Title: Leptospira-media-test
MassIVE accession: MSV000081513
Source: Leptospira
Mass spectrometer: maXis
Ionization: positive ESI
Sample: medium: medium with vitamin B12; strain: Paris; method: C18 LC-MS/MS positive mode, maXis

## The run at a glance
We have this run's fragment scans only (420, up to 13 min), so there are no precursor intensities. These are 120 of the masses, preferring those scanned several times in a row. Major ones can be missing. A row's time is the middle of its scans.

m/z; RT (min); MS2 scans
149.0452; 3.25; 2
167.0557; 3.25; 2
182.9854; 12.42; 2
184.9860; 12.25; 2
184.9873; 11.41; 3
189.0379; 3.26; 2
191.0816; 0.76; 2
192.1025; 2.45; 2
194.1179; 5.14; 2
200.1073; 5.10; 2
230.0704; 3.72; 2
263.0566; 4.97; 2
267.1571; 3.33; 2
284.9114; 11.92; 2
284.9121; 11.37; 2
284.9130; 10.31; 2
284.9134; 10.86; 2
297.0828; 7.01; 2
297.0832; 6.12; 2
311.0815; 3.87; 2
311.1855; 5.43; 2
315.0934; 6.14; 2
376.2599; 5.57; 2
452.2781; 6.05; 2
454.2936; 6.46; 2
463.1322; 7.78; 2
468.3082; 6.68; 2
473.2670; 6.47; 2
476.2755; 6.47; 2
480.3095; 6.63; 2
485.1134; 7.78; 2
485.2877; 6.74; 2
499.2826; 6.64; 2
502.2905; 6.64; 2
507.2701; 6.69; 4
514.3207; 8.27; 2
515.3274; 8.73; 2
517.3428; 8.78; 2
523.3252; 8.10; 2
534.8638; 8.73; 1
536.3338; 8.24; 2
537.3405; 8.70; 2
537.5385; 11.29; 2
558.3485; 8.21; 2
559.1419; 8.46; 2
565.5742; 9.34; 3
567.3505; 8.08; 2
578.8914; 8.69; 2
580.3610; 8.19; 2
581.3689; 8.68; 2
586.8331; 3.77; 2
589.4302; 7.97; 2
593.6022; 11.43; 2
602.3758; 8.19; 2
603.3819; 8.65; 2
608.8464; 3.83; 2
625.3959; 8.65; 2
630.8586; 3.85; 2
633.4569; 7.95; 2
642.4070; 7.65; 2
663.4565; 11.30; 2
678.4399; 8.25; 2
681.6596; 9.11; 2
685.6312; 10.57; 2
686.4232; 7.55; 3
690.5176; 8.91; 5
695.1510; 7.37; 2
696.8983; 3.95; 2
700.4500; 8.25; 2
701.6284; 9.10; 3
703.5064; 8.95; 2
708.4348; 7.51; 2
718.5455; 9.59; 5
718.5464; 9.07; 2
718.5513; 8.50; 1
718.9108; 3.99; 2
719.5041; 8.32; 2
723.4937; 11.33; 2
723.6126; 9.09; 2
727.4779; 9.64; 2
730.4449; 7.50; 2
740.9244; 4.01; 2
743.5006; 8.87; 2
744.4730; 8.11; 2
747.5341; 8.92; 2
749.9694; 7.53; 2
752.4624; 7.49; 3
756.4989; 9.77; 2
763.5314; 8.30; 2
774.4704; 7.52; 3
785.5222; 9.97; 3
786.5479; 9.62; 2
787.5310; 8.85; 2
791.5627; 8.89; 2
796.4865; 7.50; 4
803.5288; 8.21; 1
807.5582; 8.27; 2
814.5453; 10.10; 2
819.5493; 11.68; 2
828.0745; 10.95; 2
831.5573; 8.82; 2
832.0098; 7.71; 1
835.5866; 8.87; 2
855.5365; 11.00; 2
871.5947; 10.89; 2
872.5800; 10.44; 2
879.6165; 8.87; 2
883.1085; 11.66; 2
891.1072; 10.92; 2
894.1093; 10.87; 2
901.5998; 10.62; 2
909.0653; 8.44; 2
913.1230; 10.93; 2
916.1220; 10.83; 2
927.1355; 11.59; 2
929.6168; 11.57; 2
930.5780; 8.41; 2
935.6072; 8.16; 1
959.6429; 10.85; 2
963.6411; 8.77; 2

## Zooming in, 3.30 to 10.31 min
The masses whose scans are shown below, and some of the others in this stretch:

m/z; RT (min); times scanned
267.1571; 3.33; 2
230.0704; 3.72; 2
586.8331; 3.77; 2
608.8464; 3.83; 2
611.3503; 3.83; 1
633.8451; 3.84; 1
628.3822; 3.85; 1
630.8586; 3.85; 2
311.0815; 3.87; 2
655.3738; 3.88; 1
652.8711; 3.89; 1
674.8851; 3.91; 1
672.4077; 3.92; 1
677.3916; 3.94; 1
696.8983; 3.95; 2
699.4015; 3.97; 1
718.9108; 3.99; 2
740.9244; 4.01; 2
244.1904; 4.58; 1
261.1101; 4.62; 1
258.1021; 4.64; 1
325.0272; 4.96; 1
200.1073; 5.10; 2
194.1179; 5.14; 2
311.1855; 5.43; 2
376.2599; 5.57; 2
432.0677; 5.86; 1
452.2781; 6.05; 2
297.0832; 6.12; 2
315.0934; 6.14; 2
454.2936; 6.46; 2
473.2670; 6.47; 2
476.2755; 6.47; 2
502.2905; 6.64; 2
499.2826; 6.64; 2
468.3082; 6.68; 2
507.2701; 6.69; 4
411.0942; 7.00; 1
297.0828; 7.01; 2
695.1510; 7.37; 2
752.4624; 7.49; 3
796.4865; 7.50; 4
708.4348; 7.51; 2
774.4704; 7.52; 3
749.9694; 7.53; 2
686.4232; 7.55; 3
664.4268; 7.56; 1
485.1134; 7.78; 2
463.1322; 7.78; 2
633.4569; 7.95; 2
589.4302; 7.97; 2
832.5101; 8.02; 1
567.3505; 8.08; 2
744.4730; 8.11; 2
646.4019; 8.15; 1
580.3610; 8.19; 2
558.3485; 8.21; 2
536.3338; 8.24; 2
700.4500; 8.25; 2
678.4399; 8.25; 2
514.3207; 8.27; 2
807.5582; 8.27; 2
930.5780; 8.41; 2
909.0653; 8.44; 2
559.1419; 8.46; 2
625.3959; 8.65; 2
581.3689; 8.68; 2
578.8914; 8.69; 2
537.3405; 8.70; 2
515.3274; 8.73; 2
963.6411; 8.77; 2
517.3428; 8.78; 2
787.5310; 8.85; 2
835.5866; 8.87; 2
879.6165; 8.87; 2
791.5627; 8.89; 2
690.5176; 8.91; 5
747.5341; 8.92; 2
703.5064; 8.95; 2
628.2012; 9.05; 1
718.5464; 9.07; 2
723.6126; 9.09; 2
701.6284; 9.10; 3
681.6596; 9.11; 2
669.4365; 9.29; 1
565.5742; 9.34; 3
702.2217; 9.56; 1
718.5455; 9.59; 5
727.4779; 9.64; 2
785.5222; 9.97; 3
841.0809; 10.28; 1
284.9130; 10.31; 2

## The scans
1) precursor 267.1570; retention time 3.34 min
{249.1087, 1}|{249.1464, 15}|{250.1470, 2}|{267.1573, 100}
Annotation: Composition C13H24NaO4+; not identified further. (p = 0.92).
Annotated peaks:
- 267.1573 precursor
- 249.1464 C13H22NaO3+ loss of H2O

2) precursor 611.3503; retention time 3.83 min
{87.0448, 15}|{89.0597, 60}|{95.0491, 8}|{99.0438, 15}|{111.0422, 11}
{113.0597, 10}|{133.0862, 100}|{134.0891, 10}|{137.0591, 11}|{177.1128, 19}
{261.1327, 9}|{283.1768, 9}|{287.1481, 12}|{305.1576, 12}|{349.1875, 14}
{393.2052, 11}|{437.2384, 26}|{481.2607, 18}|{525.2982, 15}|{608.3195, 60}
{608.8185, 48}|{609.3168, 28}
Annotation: By mass alone: 133.0862 C6H13O3+, 89.0597 C4H9O2+, 87.0448 C4H7O2+. Possible markers: 133.0862 (polyethylene glycol unit), 89.0597 (polyethylene glycol unit). No confident formula. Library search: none.

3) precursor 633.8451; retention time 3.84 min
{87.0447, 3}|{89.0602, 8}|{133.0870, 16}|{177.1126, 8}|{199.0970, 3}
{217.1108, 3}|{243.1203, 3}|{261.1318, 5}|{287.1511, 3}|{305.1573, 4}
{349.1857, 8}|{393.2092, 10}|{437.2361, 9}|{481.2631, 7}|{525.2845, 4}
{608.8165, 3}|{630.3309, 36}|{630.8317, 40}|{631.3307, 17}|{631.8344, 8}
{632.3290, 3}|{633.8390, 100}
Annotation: By mass alone: 89.0602 C4H9O2+, 87.0447 C4H7O2+. Possible markers: 89.0602 (polyethylene glycol unit). No confident formula. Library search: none.

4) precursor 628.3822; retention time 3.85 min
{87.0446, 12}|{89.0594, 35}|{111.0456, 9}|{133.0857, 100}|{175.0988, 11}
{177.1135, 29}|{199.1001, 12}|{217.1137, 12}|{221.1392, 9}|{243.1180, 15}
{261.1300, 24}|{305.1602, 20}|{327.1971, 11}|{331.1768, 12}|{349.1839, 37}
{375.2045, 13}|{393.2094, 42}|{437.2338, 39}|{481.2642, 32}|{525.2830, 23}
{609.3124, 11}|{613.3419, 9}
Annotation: By mass alone: 89.0594 C4H9O2+, 87.0446 C4H7O2+. Possible markers: 89.0594 (polyethylene glycol unit). No confident formula. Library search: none.

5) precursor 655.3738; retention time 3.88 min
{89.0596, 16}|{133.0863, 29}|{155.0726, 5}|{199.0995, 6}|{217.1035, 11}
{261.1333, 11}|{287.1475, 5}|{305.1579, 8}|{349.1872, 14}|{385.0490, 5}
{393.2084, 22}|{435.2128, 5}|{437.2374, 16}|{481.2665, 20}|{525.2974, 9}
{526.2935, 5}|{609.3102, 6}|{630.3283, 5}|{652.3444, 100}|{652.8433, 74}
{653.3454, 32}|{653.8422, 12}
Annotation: By mass alone: 133.0863 C6H13O3+, 89.0596 C4H9O2+. Possible markers: 133.0863 (polyethylene glycol unit), 89.0596 (polyethylene glycol unit). No confident formula. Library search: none.

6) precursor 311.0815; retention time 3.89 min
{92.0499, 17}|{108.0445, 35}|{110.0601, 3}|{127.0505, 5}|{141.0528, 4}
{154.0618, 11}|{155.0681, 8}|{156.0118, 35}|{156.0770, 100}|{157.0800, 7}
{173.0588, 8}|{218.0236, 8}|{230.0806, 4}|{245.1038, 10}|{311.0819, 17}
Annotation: [M+H]+ of C12H14N4O4S, probably Sulfadimethoxine, COc1cc(NS(=O)(=O)c2ccc(N)cc2)nc(OC)n1. (p = 0.79). Class: Benzene and substituted derivatives.
Chance of each structure for C12H14N4O4S [M+H]+:
- 0.79 Sulfadimethoxine, COc1cc(NS(=O)(=O)c2ccc(N)cc2)nc(OC)n1
- 0.09 sulphamoprine, COc1cc(OC)nc(NS(=O)(=O)c2ccc(N)cc2)n1
- 0.05 Sulfadoxine, COc1ncnc(NS(=O)(=O)c2ccc(N)cc2)c1OC
- 0.07 other
Annotated peaks:
- 311.0819 precursor
- 245.1038 C12H13N4O2+ loss of H2O2S
- 218.0236 C6H8N3O4S+ loss of C6H7N
- 156.0770 C6H10N3O2+ loss of C6H5NO2S
- 156.0118 C6H6NO2S+ loss of C6H9N3O2
- 154.0618 C6H8N3O2+ loss of C6H7NO2S
- 127.0505 C5H7N2O2+ loss of C7H8N2O2S
- 108.0445 C6H6NO+
- 92.0499 C6H6N+

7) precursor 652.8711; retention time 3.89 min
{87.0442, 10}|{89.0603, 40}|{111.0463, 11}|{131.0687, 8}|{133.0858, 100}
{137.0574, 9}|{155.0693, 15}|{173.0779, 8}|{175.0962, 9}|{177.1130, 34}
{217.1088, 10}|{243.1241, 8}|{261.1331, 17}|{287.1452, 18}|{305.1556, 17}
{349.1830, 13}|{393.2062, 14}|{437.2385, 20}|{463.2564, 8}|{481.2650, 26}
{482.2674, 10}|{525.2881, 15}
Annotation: By mass alone: 89.0603 C4H9O2+, 87.0442 C4H7O2+. Possible markers: 89.0603 (polyethylene glycol unit). No confident formula. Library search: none.

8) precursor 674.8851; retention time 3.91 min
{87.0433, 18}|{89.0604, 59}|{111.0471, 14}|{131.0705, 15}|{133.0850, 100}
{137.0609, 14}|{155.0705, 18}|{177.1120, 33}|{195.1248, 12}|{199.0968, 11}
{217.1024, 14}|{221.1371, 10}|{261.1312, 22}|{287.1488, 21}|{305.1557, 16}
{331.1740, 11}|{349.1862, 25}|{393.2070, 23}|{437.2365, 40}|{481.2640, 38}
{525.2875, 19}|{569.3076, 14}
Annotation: By mass alone: 155.0705 C8H11O3+, 131.0705 C6H11O3+, 89.0604 C4H9O2+, 87.0433 C4H7O2+. Possible markers: 89.0604 (polyethylene glycol unit). No confident formula. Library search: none.

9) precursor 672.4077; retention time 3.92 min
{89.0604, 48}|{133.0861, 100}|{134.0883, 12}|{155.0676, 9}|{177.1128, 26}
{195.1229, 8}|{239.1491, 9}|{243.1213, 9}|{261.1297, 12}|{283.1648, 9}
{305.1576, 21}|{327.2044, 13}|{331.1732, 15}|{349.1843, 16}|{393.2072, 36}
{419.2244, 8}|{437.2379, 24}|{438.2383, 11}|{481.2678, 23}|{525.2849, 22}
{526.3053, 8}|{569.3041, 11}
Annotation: By mass alone: 133.0861 C6H13O3+, 89.0604 C4H9O2+. Possible markers: 133.0861 (polyethylene glycol unit), 89.0604 (polyethylene glycol unit). No confident formula. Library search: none.

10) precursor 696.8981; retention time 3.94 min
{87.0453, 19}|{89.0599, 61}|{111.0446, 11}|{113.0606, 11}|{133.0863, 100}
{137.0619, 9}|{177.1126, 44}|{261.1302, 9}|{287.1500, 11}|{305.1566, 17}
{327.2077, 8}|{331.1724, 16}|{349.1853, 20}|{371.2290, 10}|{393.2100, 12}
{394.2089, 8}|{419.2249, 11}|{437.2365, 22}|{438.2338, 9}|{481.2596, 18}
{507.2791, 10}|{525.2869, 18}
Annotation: By mass alone: 133.0863 C6H13O3+, 113.0606 C6H9O2+, 111.0446 C6H7O2+, 89.0599 C4H9O2+. Possible markers: 133.0863 (polyethylene glycol unit), 89.0599 (polyethylene glycol unit). No confident formula. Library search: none.

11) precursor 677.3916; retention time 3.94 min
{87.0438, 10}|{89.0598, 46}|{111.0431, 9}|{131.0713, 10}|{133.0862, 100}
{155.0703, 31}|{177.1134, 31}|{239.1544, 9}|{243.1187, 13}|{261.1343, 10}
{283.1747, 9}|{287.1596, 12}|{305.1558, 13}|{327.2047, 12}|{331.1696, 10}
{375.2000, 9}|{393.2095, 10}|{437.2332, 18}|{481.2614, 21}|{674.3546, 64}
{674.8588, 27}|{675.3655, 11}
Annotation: By mass alone: 133.0862 C6H13O3+, 89.0598 C4H9O2+, 87.0438 C4H7O2+. Possible markers: 133.0862 (polyethylene glycol unit), 89.0598 (polyethylene glycol unit). No confident formula. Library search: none.

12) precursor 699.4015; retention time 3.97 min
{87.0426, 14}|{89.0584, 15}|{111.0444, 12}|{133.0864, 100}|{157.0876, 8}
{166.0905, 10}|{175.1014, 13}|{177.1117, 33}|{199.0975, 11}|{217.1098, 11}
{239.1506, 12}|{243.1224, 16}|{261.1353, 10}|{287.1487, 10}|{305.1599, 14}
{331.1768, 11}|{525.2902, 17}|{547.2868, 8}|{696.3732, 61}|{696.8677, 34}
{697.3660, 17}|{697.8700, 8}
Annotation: By mass alone: 133.0864 C6H13O3+, 111.0444 C6H7O2+. Possible markers: 133.0864 (polyethylene glycol unit). No confident formula. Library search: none.

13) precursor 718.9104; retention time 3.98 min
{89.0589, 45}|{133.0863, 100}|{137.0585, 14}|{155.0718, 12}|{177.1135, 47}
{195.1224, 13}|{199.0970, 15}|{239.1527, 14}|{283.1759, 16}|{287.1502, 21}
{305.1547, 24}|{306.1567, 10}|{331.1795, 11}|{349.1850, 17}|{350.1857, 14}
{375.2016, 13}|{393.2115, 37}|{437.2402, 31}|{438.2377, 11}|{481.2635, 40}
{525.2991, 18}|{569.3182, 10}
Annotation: By mass alone: 133.0863 C6H13O3+, 89.0589 C4H9O2+. Possible markers: 133.0863 (polyethylene glycol unit), 89.0589 (polyethylene glycol unit). No confident formula. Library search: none.

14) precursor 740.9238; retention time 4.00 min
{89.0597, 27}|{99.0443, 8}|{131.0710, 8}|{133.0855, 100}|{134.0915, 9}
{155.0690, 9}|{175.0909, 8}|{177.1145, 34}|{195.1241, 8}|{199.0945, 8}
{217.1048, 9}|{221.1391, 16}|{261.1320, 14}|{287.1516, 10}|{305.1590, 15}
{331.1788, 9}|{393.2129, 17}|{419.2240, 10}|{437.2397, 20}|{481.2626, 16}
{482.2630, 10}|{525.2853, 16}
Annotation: By mass alone: 131.0710 C6H11O3+, 99.0443 C5H7O2+, 89.0597 C4H9O2+. Possible markers: 89.0597 (polyethylene glycol unit). No confident formula. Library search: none.

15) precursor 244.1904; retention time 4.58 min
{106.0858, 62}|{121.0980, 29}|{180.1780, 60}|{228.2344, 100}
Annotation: Best ion formula, uncertain: C13H26NO3+. Some main peaks are unassigned, so the spectrum may be mixed.

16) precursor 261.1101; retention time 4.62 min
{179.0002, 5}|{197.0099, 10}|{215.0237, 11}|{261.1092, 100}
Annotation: Composition C13H18NaO4+; not identified further. This ion alone may not settle the call.

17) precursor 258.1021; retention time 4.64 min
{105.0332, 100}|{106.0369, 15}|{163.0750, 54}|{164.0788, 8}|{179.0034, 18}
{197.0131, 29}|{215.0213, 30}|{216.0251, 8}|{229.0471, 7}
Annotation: Probably not a sample metabolite as such: calcium adduct ion, CaC10H20NO4+. (p = 0.52)

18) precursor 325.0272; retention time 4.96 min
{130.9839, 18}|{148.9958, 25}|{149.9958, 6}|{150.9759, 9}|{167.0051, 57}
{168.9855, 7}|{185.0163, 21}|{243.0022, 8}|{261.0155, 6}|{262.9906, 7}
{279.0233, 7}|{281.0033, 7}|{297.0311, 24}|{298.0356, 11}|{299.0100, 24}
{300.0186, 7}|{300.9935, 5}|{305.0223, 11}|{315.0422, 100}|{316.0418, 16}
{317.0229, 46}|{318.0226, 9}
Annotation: Mass differences fit CO to 297.0311, C6H8O6 to 148.9958. No confident formula. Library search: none.

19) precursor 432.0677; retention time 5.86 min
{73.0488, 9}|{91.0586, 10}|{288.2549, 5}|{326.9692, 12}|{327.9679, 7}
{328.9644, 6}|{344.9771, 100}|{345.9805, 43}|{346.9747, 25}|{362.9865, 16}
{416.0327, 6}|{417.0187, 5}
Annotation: Likely inorganic or metal-containing ion. (p = 0.65)

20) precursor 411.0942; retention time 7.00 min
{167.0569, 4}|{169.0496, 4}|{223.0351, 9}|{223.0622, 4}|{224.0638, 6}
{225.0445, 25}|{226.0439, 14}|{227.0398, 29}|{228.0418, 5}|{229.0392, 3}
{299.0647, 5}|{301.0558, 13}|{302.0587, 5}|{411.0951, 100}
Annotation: Likely siloxane background ion. (p = 0.63)

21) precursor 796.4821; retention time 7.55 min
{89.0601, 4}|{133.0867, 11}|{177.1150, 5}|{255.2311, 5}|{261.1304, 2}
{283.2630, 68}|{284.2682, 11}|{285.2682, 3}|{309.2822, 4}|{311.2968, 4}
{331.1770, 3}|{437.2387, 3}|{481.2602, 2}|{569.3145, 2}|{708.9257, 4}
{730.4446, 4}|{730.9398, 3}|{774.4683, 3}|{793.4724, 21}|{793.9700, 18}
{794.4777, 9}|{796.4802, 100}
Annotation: By mass alone: 133.0867 C6H13O3+, 89.0601 C4H9O2+. Possible markers: 133.0867 (polyethylene glycol unit). No confident formula. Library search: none.

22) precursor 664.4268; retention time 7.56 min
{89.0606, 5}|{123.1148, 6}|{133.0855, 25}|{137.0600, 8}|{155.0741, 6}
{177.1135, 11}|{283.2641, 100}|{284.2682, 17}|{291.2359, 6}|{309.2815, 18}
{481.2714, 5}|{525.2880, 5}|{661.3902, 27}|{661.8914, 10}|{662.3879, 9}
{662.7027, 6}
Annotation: Best ion formula, uncertain: C30H66NO12S+. The call may need more than this one scan. (p = 0.60).
Chance of each structure for C30H62O12S [M+NH4]+:
- 0.36 CCCCCCCCCCCCCCOCCOCCOCCOCCOCCOCCOCCOCCOS(=O)(=O)O
- 0.64 other
Annotated peaks:
- 291.2359 C16H35O2S+
- 283.2641 C18H35O2+
- 137.0600 C8H9O2+
- 133.0855 C6H13O3+
- 89.0606 C4H9O2+

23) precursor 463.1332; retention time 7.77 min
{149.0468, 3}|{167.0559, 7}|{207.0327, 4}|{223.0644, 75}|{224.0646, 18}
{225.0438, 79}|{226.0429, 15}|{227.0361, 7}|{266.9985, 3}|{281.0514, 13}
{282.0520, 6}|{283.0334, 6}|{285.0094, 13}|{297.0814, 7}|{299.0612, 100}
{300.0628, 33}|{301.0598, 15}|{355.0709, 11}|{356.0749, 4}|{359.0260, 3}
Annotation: No confident formula. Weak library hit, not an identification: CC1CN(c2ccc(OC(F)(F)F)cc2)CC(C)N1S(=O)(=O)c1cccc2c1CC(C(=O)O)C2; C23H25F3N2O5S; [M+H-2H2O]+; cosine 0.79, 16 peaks.

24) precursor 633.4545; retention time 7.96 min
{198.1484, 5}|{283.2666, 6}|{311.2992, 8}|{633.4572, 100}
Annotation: Best ion formula, uncertain: C34H65O10+. A better scan would help confirm this.

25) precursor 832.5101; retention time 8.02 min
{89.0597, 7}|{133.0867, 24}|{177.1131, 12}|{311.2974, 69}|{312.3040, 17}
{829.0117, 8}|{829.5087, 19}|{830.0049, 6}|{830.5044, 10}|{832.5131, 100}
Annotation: By mass alone: 133.0867 C6H13O3+, 89.0597 C4H9O2+. Possible markers: 133.0867 (polyethylene glycol unit). No confident formula. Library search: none.

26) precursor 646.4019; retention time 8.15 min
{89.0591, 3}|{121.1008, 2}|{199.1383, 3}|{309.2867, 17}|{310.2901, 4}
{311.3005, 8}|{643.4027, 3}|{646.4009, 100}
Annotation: By mass alone: 121.1008 C9H13+, 89.0591 C4H9O2+. Possible markers: 89.0591 (polyethylene glycol unit). No confident formula. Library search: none.

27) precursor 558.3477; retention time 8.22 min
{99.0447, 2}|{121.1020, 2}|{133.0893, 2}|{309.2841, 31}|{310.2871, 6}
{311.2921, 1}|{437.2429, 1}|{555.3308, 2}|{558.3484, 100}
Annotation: By mass alone: 121.1020 C9H13+, 99.0447 C5H7O2+. No confident formula. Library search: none.

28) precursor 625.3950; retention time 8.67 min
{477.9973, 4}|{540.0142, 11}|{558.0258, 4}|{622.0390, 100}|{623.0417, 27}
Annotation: Best ion formula, uncertain: C34H57O10+. The call may need more than this one scan. Some main peaks are unassigned, so the spectrum may be mixed.

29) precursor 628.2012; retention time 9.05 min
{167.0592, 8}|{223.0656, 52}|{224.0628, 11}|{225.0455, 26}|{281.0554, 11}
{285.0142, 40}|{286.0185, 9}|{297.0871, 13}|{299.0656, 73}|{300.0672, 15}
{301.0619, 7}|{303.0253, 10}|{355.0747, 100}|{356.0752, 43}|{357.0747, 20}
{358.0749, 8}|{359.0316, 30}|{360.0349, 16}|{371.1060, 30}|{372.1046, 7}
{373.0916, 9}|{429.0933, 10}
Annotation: Likely siloxane background ion. (p = 0.95)

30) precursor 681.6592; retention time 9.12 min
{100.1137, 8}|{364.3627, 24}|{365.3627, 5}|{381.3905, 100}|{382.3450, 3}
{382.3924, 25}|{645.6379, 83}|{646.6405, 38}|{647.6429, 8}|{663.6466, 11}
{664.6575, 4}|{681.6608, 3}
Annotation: Mass differences fit H2O to 663.6466, 2 H2O to 645.6379. No confident formula. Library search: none.

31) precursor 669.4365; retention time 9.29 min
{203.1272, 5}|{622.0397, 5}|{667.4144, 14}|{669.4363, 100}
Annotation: Best ion formula, uncertain: C40H61O8+. A better scan would help confirm this.

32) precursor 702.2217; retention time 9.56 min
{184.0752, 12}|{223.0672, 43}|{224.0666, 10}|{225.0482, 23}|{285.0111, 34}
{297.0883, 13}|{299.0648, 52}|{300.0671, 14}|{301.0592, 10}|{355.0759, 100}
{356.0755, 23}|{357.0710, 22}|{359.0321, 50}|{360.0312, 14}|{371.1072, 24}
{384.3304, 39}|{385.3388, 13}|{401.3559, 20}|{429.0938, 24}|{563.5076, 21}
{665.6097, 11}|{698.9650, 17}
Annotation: Likely siloxane background ion. (p = 0.95)

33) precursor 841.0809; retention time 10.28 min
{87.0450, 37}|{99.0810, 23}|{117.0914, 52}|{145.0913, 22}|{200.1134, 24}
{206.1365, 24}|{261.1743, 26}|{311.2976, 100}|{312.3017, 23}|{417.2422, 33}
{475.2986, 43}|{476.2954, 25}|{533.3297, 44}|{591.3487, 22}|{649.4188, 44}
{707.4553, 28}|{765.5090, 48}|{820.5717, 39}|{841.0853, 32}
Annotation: By mass alone: 117.0914 C6H13O2+, 99.0810 C6H11O+, 87.0450 C4H7O2+. No confident formula. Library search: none.

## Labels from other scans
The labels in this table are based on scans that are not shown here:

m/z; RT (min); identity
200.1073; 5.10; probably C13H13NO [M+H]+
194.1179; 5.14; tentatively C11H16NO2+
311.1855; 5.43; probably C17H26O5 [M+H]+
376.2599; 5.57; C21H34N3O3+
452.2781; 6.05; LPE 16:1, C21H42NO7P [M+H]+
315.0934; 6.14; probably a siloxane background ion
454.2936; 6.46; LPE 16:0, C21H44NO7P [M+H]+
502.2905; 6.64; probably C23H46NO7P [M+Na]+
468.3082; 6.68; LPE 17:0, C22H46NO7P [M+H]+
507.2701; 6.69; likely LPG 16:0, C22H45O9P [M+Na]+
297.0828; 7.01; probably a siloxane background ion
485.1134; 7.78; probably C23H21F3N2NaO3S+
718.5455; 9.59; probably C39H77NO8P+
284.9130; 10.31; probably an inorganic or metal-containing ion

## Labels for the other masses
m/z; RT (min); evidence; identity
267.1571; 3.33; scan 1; C13H24NaO4+
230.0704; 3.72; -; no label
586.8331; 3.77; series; probably a PEG-type polymer or detergent, one of a series with steps of C2H4O
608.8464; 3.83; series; probably a PEG-type polymer or detergent, one of a series with steps of C2H4O
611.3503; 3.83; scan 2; no label
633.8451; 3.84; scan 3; no label
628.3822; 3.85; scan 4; no label
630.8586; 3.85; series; probably a PEG-type polymer or detergent, one of a series with steps of C2H4O
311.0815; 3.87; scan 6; likely Sulfadimethoxine, C12H14N4O4S [M+H]+, often an added standard
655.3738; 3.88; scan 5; no label
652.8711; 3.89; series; probably a PEG-type polymer or detergent, one of a series with steps of C2H4O
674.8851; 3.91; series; probably a PEG-type polymer or detergent, one of a series with steps of C2H4O
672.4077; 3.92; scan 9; no label
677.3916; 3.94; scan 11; no label
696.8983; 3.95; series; probably a PEG-type polymer or detergent, one of a series with steps of C2H4O
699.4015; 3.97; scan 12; no label
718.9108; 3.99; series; probably a PEG-type polymer or detergent, one of a series with steps of C2H4O
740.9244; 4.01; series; probably a PEG-type polymer or detergent, one of a series with steps of C2H4O
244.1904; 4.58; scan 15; tentatively C13H26NO3+ (the spectrum may be mixed)
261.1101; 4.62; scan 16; probably C13H18NaO4+
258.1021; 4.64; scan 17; probably a calcium adduct ion
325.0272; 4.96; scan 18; no label
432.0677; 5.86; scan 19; probably an inorganic or metal-containing ion
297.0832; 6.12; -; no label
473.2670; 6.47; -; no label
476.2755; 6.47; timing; probably [M+Na]+ of the molecule that gives 454.2936 (LPE 16:0)
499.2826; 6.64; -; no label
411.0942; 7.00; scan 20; probably a siloxane background ion
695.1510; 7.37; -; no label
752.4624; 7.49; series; probably a PEG-type polymer or detergent, one of a series with steps of C2H4O
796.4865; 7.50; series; probably a PEG-type polymer or detergent, one of a series with steps of C2H4O
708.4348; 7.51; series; probably a PEG-type polymer or detergent, one of a series with steps of C2H4O
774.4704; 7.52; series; probably a PEG-type polymer or detergent, one of a series with steps of C2H4O
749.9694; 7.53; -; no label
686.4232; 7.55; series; probably a PEG-type polymer or detergent, one of a series with steps of C2H4O
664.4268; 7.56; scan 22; tentatively C30H66NO12S+
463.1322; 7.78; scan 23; no label
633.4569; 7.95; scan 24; tentatively C34H65O10+
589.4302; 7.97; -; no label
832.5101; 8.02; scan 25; no label
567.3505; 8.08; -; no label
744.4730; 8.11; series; probably a PEG-type polymer or detergent, one of a series with steps of C2H4O
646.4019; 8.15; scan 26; no label
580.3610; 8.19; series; probably a PEG-type polymer or detergent, one of a series with steps of C2H4O
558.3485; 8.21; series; probably a PEG-type polymer or detergent, one of a series with steps of C2H4O
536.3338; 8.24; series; probably a PEG-type polymer or detergent, one of a series with steps of C2H4O
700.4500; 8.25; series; probably a PEG-type polymer or detergent, one of a series with steps of C2H4O
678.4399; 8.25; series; probably a PEG-type polymer or detergent, one of a series with steps of C2H4O
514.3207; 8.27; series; probably a PEG-type polymer or detergent, one of a series with steps of C2H4O
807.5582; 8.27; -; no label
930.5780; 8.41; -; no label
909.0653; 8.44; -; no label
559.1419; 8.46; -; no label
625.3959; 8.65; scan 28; tentatively C34H57O10+ (the spectrum may be mixed)
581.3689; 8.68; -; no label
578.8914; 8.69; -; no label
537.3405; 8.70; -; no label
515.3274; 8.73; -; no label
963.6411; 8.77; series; probably a PEG-type polymer or detergent, one of a series with steps of C2H4O
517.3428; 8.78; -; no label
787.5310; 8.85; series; probably a PEG-type polymer or detergent, one of a series with steps of C2H4O
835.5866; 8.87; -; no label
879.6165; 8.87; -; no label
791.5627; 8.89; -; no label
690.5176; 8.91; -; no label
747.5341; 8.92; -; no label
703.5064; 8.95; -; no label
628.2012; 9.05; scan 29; probably a siloxane background ion
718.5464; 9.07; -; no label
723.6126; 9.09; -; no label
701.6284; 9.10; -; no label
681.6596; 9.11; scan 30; no label
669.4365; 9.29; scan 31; tentatively C40H61O8+
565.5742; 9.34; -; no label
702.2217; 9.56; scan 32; probably a siloxane background ion
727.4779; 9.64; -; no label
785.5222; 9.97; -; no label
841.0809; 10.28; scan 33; no label

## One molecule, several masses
- At 6.46 min, 2 masses probably come from one molecule, LPE 16:0 (C21H44NO7P): 454.2936 [M+H]+ and 476.2755 [M+Na]+.